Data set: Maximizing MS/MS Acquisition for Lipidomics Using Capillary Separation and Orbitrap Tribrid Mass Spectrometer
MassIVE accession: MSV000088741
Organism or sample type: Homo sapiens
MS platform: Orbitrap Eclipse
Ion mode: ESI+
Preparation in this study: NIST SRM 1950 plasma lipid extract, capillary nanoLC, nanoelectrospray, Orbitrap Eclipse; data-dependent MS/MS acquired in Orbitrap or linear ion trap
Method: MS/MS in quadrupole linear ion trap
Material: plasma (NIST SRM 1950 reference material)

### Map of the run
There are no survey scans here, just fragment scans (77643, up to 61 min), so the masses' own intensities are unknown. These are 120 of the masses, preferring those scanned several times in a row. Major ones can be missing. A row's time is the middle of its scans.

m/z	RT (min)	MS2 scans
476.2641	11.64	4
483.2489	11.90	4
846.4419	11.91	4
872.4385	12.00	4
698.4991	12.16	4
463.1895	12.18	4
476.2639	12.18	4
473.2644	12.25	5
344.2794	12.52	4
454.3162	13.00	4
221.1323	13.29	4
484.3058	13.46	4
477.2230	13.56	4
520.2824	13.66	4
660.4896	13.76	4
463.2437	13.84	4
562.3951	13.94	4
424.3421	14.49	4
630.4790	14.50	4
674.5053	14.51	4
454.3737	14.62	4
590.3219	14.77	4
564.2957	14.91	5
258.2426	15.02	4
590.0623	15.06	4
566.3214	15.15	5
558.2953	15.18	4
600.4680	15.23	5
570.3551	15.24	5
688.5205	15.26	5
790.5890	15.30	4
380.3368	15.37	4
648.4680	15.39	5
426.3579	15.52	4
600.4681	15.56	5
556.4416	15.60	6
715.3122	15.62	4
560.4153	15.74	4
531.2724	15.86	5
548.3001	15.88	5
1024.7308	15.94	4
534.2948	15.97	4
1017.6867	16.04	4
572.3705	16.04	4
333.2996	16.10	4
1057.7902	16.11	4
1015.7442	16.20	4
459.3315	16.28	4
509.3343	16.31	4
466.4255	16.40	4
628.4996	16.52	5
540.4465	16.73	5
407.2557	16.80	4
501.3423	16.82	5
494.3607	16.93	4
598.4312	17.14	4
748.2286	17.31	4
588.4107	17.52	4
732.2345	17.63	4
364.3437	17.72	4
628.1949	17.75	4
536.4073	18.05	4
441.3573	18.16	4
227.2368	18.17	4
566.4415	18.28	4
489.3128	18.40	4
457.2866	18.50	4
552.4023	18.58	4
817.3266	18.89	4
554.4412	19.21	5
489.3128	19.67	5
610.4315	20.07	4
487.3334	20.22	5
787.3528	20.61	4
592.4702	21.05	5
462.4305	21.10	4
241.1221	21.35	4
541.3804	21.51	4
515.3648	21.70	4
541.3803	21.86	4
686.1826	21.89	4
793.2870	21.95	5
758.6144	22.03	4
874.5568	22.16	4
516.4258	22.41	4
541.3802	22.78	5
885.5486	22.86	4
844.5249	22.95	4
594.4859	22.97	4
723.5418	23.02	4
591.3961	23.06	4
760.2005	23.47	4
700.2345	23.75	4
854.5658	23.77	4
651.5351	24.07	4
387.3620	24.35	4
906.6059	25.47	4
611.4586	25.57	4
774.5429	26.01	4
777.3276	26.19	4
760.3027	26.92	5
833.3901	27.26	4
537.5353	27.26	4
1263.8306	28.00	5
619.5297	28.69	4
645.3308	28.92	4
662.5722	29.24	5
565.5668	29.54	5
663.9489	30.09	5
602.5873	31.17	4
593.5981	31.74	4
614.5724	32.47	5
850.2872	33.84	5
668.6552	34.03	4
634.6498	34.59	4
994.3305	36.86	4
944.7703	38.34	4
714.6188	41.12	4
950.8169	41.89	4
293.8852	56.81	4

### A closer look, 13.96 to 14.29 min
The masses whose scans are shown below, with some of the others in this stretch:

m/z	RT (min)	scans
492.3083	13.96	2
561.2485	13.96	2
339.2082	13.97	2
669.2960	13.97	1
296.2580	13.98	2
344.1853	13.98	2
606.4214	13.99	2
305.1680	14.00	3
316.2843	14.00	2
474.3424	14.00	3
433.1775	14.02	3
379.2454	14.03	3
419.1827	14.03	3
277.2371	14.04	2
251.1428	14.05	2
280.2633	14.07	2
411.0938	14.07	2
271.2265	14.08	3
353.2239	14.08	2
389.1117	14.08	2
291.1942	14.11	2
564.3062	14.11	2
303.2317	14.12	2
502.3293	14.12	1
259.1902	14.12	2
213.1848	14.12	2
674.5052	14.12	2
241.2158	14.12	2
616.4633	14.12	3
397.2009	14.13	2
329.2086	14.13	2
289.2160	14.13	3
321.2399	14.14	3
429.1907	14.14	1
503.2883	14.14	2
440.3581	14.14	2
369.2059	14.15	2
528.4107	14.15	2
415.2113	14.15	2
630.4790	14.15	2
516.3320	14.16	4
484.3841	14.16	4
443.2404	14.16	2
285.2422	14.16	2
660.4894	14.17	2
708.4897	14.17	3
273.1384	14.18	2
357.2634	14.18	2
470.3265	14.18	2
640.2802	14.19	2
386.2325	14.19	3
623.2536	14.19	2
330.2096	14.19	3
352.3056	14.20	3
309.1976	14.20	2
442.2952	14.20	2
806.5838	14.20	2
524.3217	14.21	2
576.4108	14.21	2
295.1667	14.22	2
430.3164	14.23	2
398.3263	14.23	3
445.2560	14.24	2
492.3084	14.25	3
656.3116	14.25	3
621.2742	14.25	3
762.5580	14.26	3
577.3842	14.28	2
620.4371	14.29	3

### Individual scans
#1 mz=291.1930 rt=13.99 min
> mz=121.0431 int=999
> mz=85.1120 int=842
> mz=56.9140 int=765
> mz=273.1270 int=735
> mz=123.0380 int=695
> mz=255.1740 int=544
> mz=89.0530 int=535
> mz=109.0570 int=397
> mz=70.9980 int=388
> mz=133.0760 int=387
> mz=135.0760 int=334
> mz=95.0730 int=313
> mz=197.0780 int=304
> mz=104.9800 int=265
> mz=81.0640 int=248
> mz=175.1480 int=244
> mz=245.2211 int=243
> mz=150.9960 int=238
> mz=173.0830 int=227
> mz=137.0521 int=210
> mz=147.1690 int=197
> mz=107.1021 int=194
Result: Tentative composition C16H28NaO3+. Another ion of the same compound would help confirm this. Much of the strong signal is not assigned to this ion.

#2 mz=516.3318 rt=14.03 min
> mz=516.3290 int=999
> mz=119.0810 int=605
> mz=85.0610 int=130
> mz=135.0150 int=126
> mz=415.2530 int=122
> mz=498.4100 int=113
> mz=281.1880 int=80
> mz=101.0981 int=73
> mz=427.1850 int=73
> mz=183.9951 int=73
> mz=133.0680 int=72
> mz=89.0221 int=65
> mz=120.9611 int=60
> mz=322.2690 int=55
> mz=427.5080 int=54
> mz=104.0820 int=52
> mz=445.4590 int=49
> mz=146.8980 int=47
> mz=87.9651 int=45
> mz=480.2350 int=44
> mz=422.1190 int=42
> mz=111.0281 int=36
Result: No annotation.

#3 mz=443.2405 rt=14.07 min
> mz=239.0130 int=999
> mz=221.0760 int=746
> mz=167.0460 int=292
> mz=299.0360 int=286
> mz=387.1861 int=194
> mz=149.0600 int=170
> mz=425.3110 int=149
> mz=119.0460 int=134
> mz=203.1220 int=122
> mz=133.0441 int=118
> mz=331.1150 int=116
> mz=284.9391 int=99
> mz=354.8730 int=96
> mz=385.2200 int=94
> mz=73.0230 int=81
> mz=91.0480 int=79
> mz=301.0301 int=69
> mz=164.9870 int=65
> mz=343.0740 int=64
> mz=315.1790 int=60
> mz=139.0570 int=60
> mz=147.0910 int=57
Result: Tentative composition C24H36NaO6+.

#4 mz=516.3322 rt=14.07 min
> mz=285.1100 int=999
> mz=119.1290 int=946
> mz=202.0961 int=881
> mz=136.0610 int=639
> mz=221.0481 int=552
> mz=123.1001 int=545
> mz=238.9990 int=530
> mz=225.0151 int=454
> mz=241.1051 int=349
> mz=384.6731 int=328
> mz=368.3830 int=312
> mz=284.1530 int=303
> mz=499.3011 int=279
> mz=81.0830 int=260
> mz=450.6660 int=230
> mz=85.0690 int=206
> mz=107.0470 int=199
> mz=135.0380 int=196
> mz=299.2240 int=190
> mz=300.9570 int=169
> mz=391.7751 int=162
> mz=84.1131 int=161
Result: Unknown.

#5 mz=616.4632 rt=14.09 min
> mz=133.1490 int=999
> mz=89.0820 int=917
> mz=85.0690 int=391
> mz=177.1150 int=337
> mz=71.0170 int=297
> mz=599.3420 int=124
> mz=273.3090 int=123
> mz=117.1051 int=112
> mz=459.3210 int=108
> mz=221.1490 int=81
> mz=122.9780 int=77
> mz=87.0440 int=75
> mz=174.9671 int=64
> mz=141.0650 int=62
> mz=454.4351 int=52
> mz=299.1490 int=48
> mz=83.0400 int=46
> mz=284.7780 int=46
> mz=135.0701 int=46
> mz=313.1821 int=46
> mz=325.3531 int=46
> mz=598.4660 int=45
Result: No annotation.

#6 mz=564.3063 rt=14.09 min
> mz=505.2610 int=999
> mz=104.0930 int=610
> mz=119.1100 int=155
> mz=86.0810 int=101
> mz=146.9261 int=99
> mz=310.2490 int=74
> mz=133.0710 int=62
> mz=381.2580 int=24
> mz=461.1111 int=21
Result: Composition C28H48NNaO7P+; not identified further. A better scan would help confirm this.

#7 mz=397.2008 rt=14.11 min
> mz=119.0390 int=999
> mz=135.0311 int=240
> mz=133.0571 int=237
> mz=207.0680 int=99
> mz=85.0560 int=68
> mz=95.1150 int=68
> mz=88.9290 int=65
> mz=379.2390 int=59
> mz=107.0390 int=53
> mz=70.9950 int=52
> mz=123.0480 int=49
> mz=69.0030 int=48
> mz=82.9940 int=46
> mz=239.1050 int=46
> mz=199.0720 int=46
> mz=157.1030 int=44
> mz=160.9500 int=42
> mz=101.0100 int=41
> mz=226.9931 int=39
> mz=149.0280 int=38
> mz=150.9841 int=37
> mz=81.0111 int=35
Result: Composition C24H29O5+; not identified further. A better scan would help confirm this. Much of the strong signal is not assigned to this ion.

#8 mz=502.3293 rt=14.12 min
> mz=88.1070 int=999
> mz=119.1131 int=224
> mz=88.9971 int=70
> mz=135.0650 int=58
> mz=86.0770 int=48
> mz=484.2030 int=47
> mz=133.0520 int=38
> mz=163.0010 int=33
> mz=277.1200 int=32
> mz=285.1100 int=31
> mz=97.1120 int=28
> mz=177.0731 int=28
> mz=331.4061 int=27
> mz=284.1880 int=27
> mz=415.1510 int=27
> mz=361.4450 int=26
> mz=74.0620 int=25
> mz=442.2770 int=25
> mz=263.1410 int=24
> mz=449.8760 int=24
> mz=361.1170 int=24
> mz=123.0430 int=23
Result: Tentative composition C26H49NO6P+. Another ion of the same compound would help confirm this. Much of the strong signal is not assigned to this ion.

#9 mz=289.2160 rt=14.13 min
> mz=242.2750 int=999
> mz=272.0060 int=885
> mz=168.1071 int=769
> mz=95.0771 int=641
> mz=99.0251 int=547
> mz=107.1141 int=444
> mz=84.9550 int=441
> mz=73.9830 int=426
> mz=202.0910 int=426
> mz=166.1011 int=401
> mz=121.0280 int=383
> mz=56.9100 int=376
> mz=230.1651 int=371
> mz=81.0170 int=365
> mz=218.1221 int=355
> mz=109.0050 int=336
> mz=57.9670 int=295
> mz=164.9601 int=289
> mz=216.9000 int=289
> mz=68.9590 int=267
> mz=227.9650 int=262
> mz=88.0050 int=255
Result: Tentative composition C19H29O2+. Much of the strong signal is not assigned to this ion.

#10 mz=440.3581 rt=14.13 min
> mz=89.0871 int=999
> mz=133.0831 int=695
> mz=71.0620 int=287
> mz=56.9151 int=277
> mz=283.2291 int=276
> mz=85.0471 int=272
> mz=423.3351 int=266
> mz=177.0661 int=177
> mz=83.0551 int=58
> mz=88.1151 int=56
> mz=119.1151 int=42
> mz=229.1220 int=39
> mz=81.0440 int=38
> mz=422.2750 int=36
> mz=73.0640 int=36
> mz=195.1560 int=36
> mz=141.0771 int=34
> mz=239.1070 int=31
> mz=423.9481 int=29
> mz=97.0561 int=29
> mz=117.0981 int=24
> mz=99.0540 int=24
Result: Composition C22H50NO7+; not identified further. A better scan would help confirm this. Much of the strong signal is not assigned to this ion.

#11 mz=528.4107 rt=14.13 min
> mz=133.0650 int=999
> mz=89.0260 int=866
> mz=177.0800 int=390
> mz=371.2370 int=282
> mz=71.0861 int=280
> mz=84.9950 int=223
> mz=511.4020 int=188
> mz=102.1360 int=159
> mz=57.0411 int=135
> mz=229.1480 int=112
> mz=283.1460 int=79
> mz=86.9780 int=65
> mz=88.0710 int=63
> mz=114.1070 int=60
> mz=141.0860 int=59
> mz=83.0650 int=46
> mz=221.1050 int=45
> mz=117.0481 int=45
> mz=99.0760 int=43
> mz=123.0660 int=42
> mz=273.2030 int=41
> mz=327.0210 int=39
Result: Composition C26H58NO9+; not identified further. Class: Organooxygen compounds. A better scan would help confirm this.
Assigned peaks:
  m/z 71.0861 C5H11+
  m/z 133.0650 C9H9O+

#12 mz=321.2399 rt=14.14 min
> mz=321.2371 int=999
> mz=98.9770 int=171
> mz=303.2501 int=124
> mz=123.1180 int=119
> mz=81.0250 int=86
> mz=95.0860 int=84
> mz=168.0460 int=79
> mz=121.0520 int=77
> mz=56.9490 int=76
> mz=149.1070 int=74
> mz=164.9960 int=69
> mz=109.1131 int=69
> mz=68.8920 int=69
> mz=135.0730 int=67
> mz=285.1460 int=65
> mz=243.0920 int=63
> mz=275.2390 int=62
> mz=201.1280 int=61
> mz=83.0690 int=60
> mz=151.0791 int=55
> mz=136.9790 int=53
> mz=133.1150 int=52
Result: No annotation.

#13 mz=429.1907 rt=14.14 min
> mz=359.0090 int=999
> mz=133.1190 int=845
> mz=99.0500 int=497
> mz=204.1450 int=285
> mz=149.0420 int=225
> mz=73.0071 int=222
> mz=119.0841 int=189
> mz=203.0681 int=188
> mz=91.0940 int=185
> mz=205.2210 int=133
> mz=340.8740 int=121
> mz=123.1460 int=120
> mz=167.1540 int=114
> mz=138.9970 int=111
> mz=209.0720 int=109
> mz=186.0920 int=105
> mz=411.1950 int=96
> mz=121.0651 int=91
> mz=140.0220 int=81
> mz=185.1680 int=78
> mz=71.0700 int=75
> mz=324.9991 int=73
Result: No confident match or formula.

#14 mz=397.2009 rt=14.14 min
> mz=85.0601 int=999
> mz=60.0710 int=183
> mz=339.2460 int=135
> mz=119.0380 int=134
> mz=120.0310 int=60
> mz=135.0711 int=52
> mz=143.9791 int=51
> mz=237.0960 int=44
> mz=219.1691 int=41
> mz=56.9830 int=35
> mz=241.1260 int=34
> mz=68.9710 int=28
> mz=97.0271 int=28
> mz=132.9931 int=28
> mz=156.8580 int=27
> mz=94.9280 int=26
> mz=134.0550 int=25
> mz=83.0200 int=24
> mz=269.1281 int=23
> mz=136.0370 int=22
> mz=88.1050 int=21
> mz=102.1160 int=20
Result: Composition C24H29O5+; not identified further. A better scan would help confirm this. Much of the strong signal is not assigned to this ion.

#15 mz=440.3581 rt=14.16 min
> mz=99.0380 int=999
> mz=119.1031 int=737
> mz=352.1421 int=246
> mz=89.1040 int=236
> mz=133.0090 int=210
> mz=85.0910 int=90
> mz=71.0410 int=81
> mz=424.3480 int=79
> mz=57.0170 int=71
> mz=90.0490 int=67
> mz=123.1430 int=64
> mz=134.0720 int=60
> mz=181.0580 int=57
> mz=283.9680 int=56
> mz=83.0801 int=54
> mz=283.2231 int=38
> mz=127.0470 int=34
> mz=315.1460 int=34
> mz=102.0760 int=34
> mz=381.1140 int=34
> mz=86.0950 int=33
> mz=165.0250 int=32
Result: Composition C22H50NO7+; not identified further. A better scan would help confirm this. Much of the strong signal is not assigned to this ion.

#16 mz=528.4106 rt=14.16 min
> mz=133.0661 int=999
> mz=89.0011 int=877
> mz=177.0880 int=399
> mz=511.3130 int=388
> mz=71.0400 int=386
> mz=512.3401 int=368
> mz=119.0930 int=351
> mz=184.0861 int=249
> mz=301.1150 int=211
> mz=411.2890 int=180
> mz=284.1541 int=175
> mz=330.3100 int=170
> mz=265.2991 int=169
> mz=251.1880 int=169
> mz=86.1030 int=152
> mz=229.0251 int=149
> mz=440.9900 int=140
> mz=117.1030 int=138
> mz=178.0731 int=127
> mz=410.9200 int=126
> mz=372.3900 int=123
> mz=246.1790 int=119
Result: Composition C26H58NO9+; not identified further. A better scan would help confirm this. Much of the strong signal is not assigned to this ion.

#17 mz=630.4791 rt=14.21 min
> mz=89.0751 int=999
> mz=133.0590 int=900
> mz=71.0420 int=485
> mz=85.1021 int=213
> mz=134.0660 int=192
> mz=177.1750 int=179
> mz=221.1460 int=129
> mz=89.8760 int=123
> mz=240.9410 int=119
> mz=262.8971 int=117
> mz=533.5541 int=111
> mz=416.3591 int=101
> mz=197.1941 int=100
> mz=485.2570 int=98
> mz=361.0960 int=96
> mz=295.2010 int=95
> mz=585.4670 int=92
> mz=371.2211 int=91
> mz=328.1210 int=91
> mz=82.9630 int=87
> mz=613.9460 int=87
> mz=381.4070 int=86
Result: Composition C31H68NO11+; not identified further. A better scan would help confirm this. Much of the strong signal is not assigned to this ion.

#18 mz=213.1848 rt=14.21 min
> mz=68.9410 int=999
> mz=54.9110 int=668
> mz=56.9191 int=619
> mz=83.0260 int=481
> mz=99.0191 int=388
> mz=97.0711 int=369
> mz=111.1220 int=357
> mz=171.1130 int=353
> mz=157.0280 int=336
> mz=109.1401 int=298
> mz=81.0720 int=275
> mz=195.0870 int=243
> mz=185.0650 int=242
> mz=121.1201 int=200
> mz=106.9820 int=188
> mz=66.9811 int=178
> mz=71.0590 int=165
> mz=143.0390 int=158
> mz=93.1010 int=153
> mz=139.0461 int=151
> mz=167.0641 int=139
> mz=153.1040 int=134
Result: Tentative composition C13H25O2+. Much of the strong signal is not assigned to this ion.

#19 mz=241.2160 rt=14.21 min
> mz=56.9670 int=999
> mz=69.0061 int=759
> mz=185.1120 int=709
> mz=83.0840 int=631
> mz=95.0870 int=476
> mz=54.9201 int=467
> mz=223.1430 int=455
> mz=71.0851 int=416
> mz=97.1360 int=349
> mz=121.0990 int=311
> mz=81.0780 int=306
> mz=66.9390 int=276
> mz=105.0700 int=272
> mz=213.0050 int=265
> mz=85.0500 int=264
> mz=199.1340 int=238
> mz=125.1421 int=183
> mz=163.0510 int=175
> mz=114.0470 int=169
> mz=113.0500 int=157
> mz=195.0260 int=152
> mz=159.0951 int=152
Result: Unknown.

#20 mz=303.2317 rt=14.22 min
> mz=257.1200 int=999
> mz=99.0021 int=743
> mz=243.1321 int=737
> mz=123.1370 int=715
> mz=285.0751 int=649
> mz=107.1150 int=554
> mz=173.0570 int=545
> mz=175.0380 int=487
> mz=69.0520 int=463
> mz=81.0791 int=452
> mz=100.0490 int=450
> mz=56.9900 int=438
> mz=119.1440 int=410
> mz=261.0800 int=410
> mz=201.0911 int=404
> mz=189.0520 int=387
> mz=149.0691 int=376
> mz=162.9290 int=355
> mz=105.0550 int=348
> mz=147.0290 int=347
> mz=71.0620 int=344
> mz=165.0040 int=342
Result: Tentative composition C20H31O2+. Much of the strong signal is not assigned to this ion.

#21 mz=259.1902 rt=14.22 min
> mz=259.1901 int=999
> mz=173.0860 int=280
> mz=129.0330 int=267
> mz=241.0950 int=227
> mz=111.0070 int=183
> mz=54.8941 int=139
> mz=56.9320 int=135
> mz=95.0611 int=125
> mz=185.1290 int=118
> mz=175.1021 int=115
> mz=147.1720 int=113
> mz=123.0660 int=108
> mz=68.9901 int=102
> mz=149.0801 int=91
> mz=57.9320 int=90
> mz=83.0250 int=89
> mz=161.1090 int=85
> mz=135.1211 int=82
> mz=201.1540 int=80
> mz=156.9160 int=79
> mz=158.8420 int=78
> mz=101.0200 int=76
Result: Unknown.

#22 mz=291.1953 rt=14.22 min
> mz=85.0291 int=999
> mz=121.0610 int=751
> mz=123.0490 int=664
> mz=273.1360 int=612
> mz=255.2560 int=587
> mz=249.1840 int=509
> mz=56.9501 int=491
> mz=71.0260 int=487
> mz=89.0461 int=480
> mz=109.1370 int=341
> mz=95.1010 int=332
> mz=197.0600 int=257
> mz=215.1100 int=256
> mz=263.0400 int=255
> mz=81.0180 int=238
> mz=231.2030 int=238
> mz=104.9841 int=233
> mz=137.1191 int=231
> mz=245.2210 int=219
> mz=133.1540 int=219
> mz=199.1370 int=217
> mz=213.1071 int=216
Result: Neutral losses: C2H2O to 249.1840.

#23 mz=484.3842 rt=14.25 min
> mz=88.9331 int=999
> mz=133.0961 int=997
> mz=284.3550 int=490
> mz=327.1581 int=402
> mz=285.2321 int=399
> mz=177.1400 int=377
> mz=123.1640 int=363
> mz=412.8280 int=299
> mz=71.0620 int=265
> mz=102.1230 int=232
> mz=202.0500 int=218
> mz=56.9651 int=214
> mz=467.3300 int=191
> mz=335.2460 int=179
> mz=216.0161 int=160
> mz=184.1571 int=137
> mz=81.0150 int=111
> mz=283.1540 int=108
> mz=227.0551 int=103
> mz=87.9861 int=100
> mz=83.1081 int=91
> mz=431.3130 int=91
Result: Composition C24H54NO8+; not identified further. A better scan would help confirm this. Much of the strong signal is not assigned to this ion.

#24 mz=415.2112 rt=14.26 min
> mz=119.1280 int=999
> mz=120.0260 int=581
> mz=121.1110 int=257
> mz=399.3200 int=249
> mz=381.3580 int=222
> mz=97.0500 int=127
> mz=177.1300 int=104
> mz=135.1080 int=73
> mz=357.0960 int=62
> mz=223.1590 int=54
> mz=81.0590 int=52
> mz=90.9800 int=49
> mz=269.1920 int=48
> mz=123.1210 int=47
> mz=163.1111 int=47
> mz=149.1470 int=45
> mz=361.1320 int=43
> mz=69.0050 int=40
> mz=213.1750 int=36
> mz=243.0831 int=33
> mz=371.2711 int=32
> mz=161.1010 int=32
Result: Tentative composition C24H31O6+. A better scan would help confirm this. Much of the strong signal is not assigned to this ion.

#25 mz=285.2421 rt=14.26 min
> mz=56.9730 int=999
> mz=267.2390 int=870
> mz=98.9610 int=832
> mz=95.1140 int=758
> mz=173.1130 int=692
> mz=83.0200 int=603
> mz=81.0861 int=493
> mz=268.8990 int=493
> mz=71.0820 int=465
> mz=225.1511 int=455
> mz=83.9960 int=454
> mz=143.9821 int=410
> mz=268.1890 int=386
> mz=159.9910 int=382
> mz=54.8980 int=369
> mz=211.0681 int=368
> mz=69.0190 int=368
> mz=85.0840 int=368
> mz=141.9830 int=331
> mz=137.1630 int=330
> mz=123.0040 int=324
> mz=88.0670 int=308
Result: No annotation.

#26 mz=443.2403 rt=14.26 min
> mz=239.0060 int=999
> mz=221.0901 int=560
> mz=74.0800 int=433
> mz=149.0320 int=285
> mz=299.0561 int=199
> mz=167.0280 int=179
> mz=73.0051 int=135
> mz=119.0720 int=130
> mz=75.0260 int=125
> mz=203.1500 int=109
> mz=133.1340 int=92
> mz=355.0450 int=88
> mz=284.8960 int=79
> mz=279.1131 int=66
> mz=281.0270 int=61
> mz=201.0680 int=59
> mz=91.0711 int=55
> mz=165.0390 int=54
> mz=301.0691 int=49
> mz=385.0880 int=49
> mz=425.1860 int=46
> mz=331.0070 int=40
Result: Tentative composition C24H36NaO6+. A better scan would help confirm this. Much of the strong signal is not assigned to this ion.

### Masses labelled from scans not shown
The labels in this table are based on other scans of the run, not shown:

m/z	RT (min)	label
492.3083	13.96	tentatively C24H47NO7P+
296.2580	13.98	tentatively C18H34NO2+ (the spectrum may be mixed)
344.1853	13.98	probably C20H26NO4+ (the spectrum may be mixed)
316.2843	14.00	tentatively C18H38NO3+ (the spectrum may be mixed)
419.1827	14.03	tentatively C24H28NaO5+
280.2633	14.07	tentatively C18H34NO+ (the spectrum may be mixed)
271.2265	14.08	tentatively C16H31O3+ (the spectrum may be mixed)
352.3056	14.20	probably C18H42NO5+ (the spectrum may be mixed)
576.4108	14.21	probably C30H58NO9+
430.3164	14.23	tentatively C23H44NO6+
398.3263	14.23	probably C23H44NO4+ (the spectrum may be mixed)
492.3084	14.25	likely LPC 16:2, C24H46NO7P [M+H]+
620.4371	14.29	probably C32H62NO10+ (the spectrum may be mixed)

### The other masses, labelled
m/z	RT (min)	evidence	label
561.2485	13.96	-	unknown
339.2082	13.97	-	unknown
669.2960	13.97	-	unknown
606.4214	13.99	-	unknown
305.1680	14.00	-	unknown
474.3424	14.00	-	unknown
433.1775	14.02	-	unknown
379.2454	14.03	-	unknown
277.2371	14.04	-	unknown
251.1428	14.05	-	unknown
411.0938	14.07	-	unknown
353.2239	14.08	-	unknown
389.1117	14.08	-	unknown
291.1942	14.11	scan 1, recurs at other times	tentatively C16H28NaO3+ (the spectrum may be mixed) (perhaps background, or a peak's tail)
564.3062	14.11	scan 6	probably C28H48NNaO7P+
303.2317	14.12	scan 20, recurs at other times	tentatively C20H31O2+ (the spectrum may be mixed) (perhaps background, or a peak's tail)
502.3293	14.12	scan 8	tentatively C26H49NO6P+ (the spectrum may be mixed)
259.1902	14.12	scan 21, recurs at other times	unknown (perhaps background, or a peak's tail)
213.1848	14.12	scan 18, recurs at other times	tentatively C13H25O2+ (the spectrum may be mixed) (perhaps background, or a peak's tail)
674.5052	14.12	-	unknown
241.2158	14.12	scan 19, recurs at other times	unknown (perhaps background, or a peak's tail)
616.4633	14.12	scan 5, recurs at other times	unknown (perhaps background, or a peak's tail)
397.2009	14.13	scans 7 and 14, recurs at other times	probably C24H29O5+ (the spectrum may be mixed) (perhaps background, or a peak's tail)
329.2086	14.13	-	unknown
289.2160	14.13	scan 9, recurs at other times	tentatively C19H29O2+ (the spectrum may be mixed) (perhaps background, or a peak's tail)
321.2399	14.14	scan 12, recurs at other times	unknown (perhaps background, or a peak's tail)
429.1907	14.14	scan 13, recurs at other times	unknown (perhaps background, or a peak's tail)
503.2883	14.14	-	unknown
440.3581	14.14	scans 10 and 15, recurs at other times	probably C22H50NO7+ (the spectrum may be mixed) (perhaps background, or a peak's tail)
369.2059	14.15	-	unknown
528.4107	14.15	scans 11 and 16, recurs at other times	probably C26H58NO9+ (perhaps background, or a peak's tail)
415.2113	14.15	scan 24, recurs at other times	tentatively C24H31O6+ (the spectrum may be mixed) (perhaps background, or a peak's tail)
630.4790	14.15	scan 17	probably C31H68NO11+ (the spectrum may be mixed)
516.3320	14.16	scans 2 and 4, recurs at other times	unknown (perhaps background, or a peak's tail)
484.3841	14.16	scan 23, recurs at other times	probably C24H54NO8+ (the spectrum may be mixed) (perhaps background, or a peak's tail)
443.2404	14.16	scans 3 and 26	tentatively C24H36NaO6+
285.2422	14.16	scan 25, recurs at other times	unknown (perhaps background, or a peak's tail)
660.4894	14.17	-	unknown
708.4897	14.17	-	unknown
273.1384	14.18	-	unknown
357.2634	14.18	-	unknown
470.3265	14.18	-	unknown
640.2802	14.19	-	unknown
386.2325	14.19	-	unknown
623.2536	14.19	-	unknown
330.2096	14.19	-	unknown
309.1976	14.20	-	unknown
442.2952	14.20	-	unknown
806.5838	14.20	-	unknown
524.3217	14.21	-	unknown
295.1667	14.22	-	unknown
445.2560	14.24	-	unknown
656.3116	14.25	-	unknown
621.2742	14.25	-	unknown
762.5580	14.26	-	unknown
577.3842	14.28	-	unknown